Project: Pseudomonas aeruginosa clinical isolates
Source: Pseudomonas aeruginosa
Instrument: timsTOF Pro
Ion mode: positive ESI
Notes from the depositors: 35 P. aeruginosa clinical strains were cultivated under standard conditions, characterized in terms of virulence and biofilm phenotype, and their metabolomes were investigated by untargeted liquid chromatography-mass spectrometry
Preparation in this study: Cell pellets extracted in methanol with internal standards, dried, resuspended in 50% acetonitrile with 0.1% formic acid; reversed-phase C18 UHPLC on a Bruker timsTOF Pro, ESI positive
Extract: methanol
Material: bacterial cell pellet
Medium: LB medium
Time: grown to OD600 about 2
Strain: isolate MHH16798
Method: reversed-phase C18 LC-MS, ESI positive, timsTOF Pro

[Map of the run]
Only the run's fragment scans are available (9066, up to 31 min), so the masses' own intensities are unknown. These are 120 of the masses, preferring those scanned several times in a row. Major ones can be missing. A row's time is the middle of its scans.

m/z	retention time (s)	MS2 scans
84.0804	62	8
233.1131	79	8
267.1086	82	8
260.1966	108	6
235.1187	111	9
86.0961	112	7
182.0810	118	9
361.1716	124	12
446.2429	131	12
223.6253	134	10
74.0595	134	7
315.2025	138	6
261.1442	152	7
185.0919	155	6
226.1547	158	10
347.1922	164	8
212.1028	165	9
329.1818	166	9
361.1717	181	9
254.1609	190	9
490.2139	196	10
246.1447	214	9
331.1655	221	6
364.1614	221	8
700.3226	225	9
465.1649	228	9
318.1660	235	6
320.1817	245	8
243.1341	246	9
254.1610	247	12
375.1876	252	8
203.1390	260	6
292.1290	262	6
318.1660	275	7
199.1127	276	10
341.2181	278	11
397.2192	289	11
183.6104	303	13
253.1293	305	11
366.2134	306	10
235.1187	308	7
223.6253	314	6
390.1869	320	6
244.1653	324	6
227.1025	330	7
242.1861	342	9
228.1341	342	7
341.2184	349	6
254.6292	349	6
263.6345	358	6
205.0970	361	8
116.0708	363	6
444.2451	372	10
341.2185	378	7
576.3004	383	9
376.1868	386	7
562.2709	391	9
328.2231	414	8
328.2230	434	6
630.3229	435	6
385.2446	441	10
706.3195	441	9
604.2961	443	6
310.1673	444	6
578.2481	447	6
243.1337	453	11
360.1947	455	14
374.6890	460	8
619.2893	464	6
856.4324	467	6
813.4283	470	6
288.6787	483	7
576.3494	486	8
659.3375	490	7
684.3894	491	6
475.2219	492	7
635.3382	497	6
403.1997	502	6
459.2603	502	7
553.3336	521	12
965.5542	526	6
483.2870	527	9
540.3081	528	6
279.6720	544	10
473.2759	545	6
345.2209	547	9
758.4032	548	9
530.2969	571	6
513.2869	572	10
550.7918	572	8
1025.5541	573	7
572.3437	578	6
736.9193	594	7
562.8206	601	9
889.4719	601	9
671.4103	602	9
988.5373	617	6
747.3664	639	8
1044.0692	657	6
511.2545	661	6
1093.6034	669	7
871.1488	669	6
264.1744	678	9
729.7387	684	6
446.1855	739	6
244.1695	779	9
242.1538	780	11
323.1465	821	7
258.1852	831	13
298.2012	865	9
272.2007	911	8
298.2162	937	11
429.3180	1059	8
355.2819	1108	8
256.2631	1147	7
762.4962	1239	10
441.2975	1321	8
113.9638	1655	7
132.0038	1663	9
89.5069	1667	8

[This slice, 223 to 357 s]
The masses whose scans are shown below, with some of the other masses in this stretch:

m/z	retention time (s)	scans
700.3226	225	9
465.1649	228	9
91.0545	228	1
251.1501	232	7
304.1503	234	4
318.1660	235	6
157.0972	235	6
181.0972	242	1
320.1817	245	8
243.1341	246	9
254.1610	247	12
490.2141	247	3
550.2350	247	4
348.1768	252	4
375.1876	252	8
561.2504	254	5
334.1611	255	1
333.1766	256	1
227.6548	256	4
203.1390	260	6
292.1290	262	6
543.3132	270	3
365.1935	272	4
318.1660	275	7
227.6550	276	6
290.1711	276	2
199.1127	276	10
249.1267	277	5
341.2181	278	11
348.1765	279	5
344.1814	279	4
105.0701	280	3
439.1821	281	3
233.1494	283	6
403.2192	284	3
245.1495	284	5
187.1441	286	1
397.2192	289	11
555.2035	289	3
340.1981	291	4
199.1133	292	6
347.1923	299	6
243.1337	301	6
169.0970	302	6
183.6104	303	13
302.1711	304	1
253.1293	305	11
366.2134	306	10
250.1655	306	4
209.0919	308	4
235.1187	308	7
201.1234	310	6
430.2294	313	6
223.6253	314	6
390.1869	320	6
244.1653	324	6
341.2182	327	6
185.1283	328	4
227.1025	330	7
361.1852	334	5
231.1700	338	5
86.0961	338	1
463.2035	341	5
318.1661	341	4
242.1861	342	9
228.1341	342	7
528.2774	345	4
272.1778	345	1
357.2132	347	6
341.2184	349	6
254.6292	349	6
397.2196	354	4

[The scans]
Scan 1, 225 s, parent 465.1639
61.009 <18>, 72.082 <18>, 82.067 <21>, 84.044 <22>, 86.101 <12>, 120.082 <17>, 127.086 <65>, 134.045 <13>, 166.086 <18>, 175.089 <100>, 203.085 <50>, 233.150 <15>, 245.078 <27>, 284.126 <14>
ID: Likely formula C17H28N4O9S ([M+H]+, ion C17H29N4O9S+). Likely class: Polypeptides.
Peak assignments:
- m/z 72.082 C4H10N+
- m/z 84.044 C4H6NO+
- m/z 127.086 C6H11N2O+
- m/z 134.045 C4H8NO4+
- m/z 166.086 C9H12NO2+
- m/z 233.150 C10H21N2O4+
- m/z 245.078 C9H13N2O6+
Structure candidates for C17H28N4O9S [M+H]+, most likely first:
- CSCCC(NC(=O)C(C)N)C(=O)NC(CCC(=O)O)C(=O)NC(CC(=O)O)C(=O)O (in silico), p=0.17
- none of these, p=0.83

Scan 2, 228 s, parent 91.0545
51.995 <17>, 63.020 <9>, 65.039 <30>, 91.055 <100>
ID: Ion formula C7H7+; adduct and structure open.
Peak assignments:
- m/z 65.039 C5H5+
- m/z 91.055 C7H7+ (precursor)

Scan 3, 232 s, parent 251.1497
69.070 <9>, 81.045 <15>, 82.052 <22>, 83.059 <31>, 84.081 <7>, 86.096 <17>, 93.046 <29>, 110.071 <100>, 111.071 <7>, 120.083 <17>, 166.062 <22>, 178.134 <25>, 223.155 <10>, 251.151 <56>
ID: Likely formula C12H18N4O2 ([M+H]+, ion C12H19N4O2+). Likely class: Carboxylic acids and derivatives.
Peak assignments:
- m/z 69.070 C5H9+
- m/z 81.045 C4H5N2+
- m/z 84.081 C5H10N+
- m/z 86.096 C5H12N+
- m/z 110.071 C5H8N3+
- m/z 166.062 C7H8N3O2+
- m/z 178.134 C10H16N3+
- m/z 223.155 C11H19N4O+
- m/z 251.151 C12H19N4O2+ (precursor)
Structure candidates for C12H18N4O2 [M+H]+, most likely first:
- Cyclo(histidyl-leucyl), CC(C)CC1NC(=O)C(Cc2cnc[nH]2)NC1=O, p=0.38
- CCC(C)C1NC(=O)C(Cc2cnc[nH]2)NC1=O (in silico), p=0.03
- none of these, p=0.59

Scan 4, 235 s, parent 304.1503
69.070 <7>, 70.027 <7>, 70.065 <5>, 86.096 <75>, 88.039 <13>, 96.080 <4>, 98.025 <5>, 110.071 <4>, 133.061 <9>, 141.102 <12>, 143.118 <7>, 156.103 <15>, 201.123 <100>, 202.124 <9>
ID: Likely formula C12H21N3O6 ([M+H]+, ion C12H22N3O6+). Likely class: Polypeptides.
Peak assignments:
- m/z 69.070 C5H9+
- m/z 70.065 C4H8N+
- m/z 86.096 C5H12N+
- m/z 88.039 C3H6NO2+
- m/z 110.071 C5H8N3+
- m/z 133.061 C4H9N2O3+
- m/z 141.102 C7H13N2O+
- m/z 143.118 C7H15N2O+
- m/z 156.103 C8H14NO2+
- m/z 201.123 C9H17N2O3+
Structure candidates for C12H21N3O6 [M+H]+, most likely first:
- Asp-Ile-Gly, CCC(C)C(NC(=O)C(N)CC(=O)O)C(=O)NCC(=O)O, p=0.50
- none of these, p=0.50

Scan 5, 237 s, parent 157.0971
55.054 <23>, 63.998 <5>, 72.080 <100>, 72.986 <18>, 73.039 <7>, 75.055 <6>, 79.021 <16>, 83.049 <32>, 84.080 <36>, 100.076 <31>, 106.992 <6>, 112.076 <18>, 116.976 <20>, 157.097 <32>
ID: Likely formula C7H12N2O2 ([M+H]+, ion C7H13N2O2+). Likely class: Carboxylic acids and derivatives.
Peak assignments:
- m/z 55.054 C4H7+
- m/z 72.080 C4H10N+
- m/z 73.039 C2H5N2O+
- m/z 75.055 C2H7N2O+
- m/z 83.049 C5H7O+
- m/z 84.080 C5H10N+
- m/z 100.076 C5H10NO+
- m/z 112.076 C6H10NO+
- m/z 157.097 C7H13N2O2+ (precursor)

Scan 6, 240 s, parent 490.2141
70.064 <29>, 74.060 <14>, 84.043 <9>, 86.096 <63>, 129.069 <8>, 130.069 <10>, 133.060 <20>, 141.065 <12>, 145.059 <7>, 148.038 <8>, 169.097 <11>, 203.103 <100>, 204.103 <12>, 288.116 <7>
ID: Likely formula C19H31N5O10 ([M+H]+, ion C19H32N5O10+). Likely class: Polypeptides. This scan alone may not settle the call.
Peak assignments:
- m/z 70.064 C4H8N+
- m/z 74.060 C3H8NO+
- m/z 86.096 C5H12N+
- m/z 133.060 C4H9N2O3+
- m/z 169.097 C8H13N2O2+
- m/z 203.103 C8H15N2O4+
- m/z 288.116 C6H18N5O8+

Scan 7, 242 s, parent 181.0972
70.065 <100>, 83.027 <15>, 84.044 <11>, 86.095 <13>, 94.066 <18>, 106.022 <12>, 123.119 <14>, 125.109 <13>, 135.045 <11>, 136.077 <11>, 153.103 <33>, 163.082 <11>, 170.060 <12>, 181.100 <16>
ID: Ion formula C9H13N2O2+; adduct and structure open.

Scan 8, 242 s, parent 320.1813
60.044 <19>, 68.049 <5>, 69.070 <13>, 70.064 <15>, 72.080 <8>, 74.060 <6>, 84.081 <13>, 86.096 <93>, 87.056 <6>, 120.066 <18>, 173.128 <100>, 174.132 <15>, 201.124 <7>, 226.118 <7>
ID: Likely formula C13H25N3O6 ([M+H]+, ion C13H26N3O6+).
Peak assignments:
- m/z 60.044 C2H6NO+
- m/z 68.049 C4H6N+
- m/z 69.070 C5H9+
- m/z 70.064 C4H8N+
- m/z 72.080 C4H10N+
- m/z 74.060 C3H8NO+
- m/z 84.081 C5H10N+
- m/z 86.096 C5H12N+
- m/z 87.056 C3H7N2O+
- m/z 120.066 C4H10NO3+
- m/z 173.128 C8H17N2O2+
- m/z 201.124 C9H17N2O3+
- m/z 226.118 C10H16N3O3+

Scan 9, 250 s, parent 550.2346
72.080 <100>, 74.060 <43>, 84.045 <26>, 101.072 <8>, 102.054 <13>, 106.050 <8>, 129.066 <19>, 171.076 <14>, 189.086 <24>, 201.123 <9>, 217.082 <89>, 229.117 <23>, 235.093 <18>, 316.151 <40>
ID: Likely formula C21H35N5O12 ([M+H]+, ion C21H36N5O12+). Likely class: Carboxylic acids and derivatives.
Peak assignments:
- m/z 72.080 C4H10N+
- m/z 74.060 C3H8NO+
- m/z 84.045 C4H6NO+
- m/z 101.072 C4H9N2O+
- m/z 102.054 C4H8NO2+
- m/z 106.050 C3H8NO3+
- m/z 129.066 C5H9N2O2+
- m/z 171.076 C7H11N2O3+
- m/z 201.123 C9H17N2O3+
- m/z 217.082 C8H13N2O5+
- m/z 229.117 C8H15N5O3+•
- m/z 235.093 C8H15N2O6+
- m/z 316.151 C13H22N3O6+
Structure candidates for C21H35N5O12 [M+H]+, most likely first:
- CC(C)C(NC(=O)C(CC(=O)O)NC(=O)C(N)C(C)O)C(=O)NC(CCC(=O)O)C(=O)NC(CO)C(=O)O (in silico), p=0.13
- none of these, p=0.87

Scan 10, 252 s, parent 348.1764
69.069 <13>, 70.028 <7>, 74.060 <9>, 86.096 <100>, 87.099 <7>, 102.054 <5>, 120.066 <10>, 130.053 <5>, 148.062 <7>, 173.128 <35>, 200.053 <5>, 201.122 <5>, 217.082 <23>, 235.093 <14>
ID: Likely formula C14H25N3O7 ([M+H]+, ion C14H26N3O7+).
Peak assignments:
- m/z 69.069 C5H9+
- m/z 70.028 C3H4NO+
- m/z 74.060 C3H8NO+
- m/z 86.096 C5H12N+
- m/z 102.054 C4H8NO2+
- m/z 120.066 C4H10NO3+
- m/z 173.128 C8H17N2O2+
- m/z 217.082 C8H13N2O5+
- m/z 235.093 C8H15N2O6+

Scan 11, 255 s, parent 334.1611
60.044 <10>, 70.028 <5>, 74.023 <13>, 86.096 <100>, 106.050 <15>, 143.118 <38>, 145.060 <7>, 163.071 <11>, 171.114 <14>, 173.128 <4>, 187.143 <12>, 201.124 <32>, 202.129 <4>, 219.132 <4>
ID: Likely formula C13H23N3O7 ([M+H]+, ion C13H24N3O7+).
Peak assignments:
- m/z 60.044 C2H6NO+
- m/z 70.028 C3H4NO+
- m/z 74.023 C2H4NO2+
- m/z 86.096 C5H12N+
- m/z 106.050 C3H8NO3+
- m/z 143.118 C7H15N2O+
- m/z 145.060 C5H9N2O3+
- m/z 163.071 C5H11N2O4+

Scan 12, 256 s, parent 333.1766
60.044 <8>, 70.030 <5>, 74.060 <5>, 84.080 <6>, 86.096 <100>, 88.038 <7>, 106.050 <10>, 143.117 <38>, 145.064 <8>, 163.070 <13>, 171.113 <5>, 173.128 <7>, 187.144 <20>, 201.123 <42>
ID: Tentative composition C13H25N4O6+.
Peak assignments:
- m/z 60.044 C2H6NO+
- m/z 74.060 C3H8NO+
- m/z 84.080 C5H10N+
- m/z 86.096 C5H12N+
- m/z 106.050 C3H8NO3+
- m/z 143.117 C7H15N2O+
- m/z 145.064 C10H9O+
- m/z 171.113 C8H15N2O2+
- m/z 173.128 C8H17N2O2+
- m/z 187.144 C9H19N2O2+
- m/z 201.123 C9H17N2O3+

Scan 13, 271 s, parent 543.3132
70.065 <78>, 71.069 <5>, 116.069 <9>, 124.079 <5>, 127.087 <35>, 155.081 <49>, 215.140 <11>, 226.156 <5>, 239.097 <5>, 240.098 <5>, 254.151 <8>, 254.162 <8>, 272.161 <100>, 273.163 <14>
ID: Ion formula C24H43N6O8+; adduct and structure open. Likely class: Polypeptides.
Peak assignments:
- m/z 70.065 C4H8N+
- m/z 127.087 C6H11N2O+
- m/z 155.081 C7H11N2O2+
- m/z 240.098 C10H14N3O4+
- m/z 254.151 C12H20N3O3+
- m/z 254.162 C11H20N5O2+
- m/z 272.161 C12H22N3O4+

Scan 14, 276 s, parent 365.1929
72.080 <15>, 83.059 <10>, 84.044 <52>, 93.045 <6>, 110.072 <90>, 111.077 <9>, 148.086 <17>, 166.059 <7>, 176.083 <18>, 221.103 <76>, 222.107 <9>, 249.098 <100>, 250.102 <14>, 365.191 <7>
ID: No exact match. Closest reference: Thyrotropin releasing hormone, N=C(O)C1CCCN1C(=O)C(Cc1cnc[nH]1)N=C(O)C1CCC(O)=N1 ([M+H]+ 363.1775), shifted by +2.0157 (+H2). That gives C16H24N6O4 ([M+H]+). Treat the relationship as a lead only.
Peak assignments:
- m/z 72.080 C4H10N+
- m/z 84.044 C4H6NO+
- m/z 93.045 C5H5N2+
- m/z 110.072 C5H8N3+
- m/z 176.083 C9H10N3O+
- m/z 221.103 C10H13N4O2+
- m/z 249.098 C11H13N4O3+
- m/z 365.191 C16H25N6O4+ (precursor)

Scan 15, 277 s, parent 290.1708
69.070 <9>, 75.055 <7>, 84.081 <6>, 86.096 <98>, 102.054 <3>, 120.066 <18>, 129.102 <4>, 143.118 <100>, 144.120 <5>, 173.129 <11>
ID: Likely formula C12H23N3O5 ([M+H]+, ion C12H24N3O5+).
Peak assignments:
- m/z 69.070 C5H9+
- m/z 75.055 C2H7N2O+
- m/z 84.081 C5H10N+
- m/z 86.096 C5H12N+
- m/z 120.066 C4H10NO3+
- m/z 129.102 C6H13N2O+
- m/z 143.118 C7H15N2O+
- m/z 173.129 C8H17N2O2+
Structure candidates for C12H23N3O5 [M+H]+, most likely first:
- Gly-Ile-Thr, CCC(C)C(NC(=O)CN)C(=O)NC(C(=O)O)C(C)O, p=0.23
- Gly-Leu-Thr, CC(C)CC(NC(=O)CN)C(=O)NC(C(=O)O)C(C)O, p=0.05
- none of these, p=0.72

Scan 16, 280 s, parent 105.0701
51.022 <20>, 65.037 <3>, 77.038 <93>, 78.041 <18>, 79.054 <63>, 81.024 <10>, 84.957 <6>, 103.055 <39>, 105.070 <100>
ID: Ion formula C8H9+; adduct and structure open.
Peak assignments:
- m/z 51.022 C4H3+
- m/z 77.038 C6H5+
- m/z 79.054 C6H7+
- m/z 105.070 C8H9+ (precursor)

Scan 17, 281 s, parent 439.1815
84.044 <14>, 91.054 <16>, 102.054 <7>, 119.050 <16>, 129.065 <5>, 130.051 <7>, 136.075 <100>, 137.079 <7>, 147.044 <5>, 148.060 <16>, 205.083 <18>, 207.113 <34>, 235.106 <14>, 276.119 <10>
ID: Likely formula C19H26N4O8 ([M+H]+, ion C19H27N4O8+). Likely class: Polypeptides.
Peak assignments:
- m/z 84.044 C4H6NO+
- m/z 91.054 C7H7+
- m/z 119.050 C8H7O+
- m/z 129.065 C5H9N2O2+
- m/z 130.051 C5H8NO3+
- m/z 136.075 C8H10NO+
- m/z 147.044 C9H7O2+
- m/z 148.060 C5H10NO4+
- m/z 205.083 C7H13N2O5+
- m/z 207.113 C11H15N2O2+
- m/z 276.119 C10H18N3O6+
Structure candidates for C19H26N4O8 [M+H]+, most likely first:
- CC(NC(=O)C(N)Cc1ccc(O)cc1)C(=O)NCC(=O)NC(CCC(=O)O)C(=O)O (in silico), p=0.16
- none of these, p=0.84

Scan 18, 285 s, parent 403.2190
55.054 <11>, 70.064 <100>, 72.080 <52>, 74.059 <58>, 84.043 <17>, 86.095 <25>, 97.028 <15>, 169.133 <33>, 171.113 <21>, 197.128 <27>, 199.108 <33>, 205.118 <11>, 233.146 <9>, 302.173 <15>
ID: Likely formula C17H30N4O7 ([M+H]+, ion C17H31N4O7+). Likely class: Polypeptides.
Peak assignments:
- m/z 55.054 C4H7+
- m/z 70.064 C4H8N+
- m/z 72.080 C4H10N+
- m/z 74.059 C3H8NO+
- m/z 97.028 C5H5O2+
- m/z 169.133 C9H17N2O+
- m/z 171.113 C8H15N2O2+
- m/z 197.128 C10H17N2O2+
- m/z 199.108 C9H15N2O3+
- m/z 205.118 C8H17N2O4+
Structure candidates for C17H30N4O7 [M+H]+, most likely first:
- CC(C)C(NC(=O)C1CCCN1C(=O)C(N)C(C)O)C(=O)NC(CO)C(=O)O (in silico), p=0.19
- none of these, p=0.81

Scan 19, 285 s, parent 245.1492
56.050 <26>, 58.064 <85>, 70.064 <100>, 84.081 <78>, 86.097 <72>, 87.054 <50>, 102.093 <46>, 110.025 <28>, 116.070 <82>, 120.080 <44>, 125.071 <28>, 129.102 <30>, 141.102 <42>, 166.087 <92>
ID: Likely formula C11H20N2O4 ([M+H]+, ion C11H21N2O4+). Likely class: Carboxylic acids and derivatives.
Peak assignments:
- m/z 56.050 C3H6N+
- m/z 58.064 C3H8N+
- m/z 70.064 C4H8N+
- m/z 84.081 C5H10N+
- m/z 86.097 C5H12N+
- m/z 116.070 C5H10NO2+
- m/z 120.080 C8H10N+
- m/z 125.071 C6H9N2O+
- m/z 129.102 C6H13N2O+
- m/z 141.102 C7H13N2O+
- m/z 166.087 C9H12NO2+
Structure candidates for C11H20N2O4 [M+H]+, most likely first:
- CC(O)C(C)C(N)C(=O)N1CCCC1C(=O)O (in silico), p=0.14
- none of these, p=0.86

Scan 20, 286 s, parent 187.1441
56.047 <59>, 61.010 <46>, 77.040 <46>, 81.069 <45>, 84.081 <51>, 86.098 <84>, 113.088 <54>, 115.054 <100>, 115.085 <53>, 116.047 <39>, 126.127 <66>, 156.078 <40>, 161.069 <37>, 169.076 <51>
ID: Tentative composition C9H19N2O2+. Possibly formed in the source.

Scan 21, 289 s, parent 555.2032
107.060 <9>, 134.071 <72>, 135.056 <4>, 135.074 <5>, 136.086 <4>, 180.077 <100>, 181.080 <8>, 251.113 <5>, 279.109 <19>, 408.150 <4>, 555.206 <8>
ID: Fragments with one fitting formula: 134.071 C7H8N3+, 107.060 C6H7N2+.

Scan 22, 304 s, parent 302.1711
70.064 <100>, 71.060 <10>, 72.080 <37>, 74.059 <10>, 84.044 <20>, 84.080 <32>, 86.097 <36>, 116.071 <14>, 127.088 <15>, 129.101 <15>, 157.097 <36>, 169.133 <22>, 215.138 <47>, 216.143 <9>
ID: Likely formula C13H23N3O5 ([M+H]+, ion C13H24N3O5+).
Peak assignments:
- m/z 70.064 C4H8N+
- m/z 71.060 C3H7N2+
- m/z 72.080 C4H10N+
- m/z 84.044 C4H6NO+
- m/z 86.097 C5H12N+
- m/z 116.071 C5H10NO2+
- m/z 129.101 C6H13N2O+
- m/z 157.097 C7H13N2O2+
- m/z 169.133 C9H17N2O+
- m/z 215.138 C10H19N2O3+
Structure candidates for C13H23N3O5 [M+H]+, most likely first:
- Pro-Ser-Val, CC(C)C(NC(=O)C(CO)NC(=O)C1CCCN1)C(=O)O, p=0.20
- Ser-Pro-Val, CC(C)C(NC(=O)C1CCCN1C(=O)C(N)CO)C(=O)O, p=0.12
- Pro-Val-Ser, CC(C)C(NC(=O)C1CCCN1)C(=O)NC(CO)C(=O)O, p=0.03
- none of these, p=0.65

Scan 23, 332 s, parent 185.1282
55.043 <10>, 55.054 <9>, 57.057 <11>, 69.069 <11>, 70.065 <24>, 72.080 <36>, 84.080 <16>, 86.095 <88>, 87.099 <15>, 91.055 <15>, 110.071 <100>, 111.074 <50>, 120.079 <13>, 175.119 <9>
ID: Tentative composition C9H17N2O2+.

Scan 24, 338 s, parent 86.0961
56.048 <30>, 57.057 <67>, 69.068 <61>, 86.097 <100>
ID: Ion formula C5H12N+; adduct and structure open. This scan alone may not settle the call.

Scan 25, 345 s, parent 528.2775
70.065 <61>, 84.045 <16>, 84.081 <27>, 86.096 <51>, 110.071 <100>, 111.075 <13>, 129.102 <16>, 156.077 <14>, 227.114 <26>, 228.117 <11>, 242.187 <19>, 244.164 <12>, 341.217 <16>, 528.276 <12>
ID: Fragments with one fitting formula: 156.077 C6H10N3O2+, 129.102 C6H13N2O+, 110.071 C5H8N3+, 86.096 C5H12N+, 84.081 C5H10N+, 70.065 C4H8N+. Commonly read as 110.071 (histidine immonium), 86.096 (leucine or isoleucine immonium), 84.081 (lysine or pipecolate immonium), though other structures fit.

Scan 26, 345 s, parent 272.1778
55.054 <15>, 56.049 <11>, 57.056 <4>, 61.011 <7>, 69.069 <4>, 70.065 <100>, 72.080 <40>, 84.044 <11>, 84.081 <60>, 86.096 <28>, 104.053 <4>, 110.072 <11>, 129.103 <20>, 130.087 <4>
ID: Fragments with one fitting formula: 129.103 C6H13N2O+, 84.081 C5H10N+, 84.044 C4H6NO+, 72.080 C4H10N+, 70.065 C4H8N+, 55.054 C4H7+. Commonly read as 84.081 (lysine or pipecolate immonium), 70.065 (proline immonium), though other structures fit. Candidate ion formulas, none certain: C14H27NO2P+ 0.12.

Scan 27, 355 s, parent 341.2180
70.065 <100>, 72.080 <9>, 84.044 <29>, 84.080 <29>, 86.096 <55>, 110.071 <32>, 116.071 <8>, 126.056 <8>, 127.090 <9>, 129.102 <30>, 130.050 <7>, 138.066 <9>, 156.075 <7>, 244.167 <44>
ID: Tentatively prolylprolyllysine, NCCCCC(NC(=O)C1CCCN1C(=O)C1CCCN1)C(=O)O or a related isomer (C16H28N4O4, [M+H]+). Likely class: Polypeptides.
Peak assignments:
- m/z 70.065 C4H8N+
- m/z 72.080 C4H10N+
- m/z 84.044 C4H6NO+
- m/z 84.080 C5H10N+
- m/z 86.096 C5H12N+
- m/z 110.071 C5H8N3+
- m/z 116.071 C5H10NO2+
- m/z 129.102 C6H13N2O+
- m/z 130.050 C5H8NO3+
- m/z 138.066 C6H8N3O+
- m/z 244.167 C11H22N3O3+

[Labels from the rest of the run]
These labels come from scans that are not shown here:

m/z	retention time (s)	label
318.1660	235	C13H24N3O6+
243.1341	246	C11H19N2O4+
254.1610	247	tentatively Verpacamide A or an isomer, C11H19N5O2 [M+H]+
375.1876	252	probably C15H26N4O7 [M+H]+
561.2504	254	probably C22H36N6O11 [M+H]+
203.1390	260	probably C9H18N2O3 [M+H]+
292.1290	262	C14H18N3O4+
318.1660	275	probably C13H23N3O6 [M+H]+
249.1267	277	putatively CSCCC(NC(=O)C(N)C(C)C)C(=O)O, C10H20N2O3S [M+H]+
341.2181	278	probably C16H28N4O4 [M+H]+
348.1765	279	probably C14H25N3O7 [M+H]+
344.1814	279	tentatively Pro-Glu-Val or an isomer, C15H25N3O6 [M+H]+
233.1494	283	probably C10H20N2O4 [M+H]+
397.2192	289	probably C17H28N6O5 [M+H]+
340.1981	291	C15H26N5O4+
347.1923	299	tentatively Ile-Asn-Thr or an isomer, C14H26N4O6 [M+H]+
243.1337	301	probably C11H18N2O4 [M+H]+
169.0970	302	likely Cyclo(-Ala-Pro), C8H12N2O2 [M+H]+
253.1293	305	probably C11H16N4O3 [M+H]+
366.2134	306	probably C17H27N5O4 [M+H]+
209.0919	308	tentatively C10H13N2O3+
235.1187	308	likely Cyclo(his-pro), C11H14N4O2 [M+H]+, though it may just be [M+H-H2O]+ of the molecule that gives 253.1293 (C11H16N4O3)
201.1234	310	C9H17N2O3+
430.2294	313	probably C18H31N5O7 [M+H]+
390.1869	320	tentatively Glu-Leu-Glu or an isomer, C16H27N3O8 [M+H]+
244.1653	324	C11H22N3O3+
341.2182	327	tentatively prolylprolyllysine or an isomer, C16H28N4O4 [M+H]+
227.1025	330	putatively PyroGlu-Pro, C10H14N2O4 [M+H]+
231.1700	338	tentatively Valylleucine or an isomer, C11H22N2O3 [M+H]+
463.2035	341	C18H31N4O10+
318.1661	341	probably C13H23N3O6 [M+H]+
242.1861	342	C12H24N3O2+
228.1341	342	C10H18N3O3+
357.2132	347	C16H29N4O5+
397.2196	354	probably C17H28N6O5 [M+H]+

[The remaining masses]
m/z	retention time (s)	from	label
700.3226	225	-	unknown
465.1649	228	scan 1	probably C17H28N4O9S [M+H]+
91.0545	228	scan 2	C7H7+
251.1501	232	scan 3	probably C12H18N4O2 [M+H]+
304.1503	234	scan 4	probably C12H21N3O6 [M+H]+
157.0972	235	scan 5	probably C7H12N2O2 [M+H]+
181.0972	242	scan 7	probably C9H13N2O2+
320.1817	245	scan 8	probably C13H25N3O6 [M+H]+
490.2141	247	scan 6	probably C19H31N5O10 [M+H]+
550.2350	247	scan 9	probably C21H35N5O12 [M+H]+
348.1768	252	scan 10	probably C14H25N3O7 [M+H]+
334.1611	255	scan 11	probably C13H23N3O7 [M+H]+
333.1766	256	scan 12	tentatively C13H25N4O6+
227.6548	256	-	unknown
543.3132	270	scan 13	C24H43N6O8+
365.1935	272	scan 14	probably C16H24N6O4 [M+H]+
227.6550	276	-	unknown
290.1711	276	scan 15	probably C12H23N3O5 [M+H]+
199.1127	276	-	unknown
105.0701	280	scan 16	C8H9+
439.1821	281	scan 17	probably C19H26N4O8 [M+H]+
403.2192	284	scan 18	probably C17H30N4O7 [M+H]+
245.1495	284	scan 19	probably C11H20N2O4 [M+H]+
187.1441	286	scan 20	tentatively C9H19N2O2+
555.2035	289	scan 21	unknown
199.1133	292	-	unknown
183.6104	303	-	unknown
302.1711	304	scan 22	probably C13H23N3O5 [M+H]+
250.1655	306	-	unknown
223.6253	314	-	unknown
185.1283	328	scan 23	tentatively C9H17N2O2+
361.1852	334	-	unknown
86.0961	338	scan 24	probably C5H12N+
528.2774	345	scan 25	unknown
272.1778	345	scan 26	unknown
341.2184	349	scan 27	tentatively prolylprolyllysine or an isomer, C16H28N4O4 [M+H]+
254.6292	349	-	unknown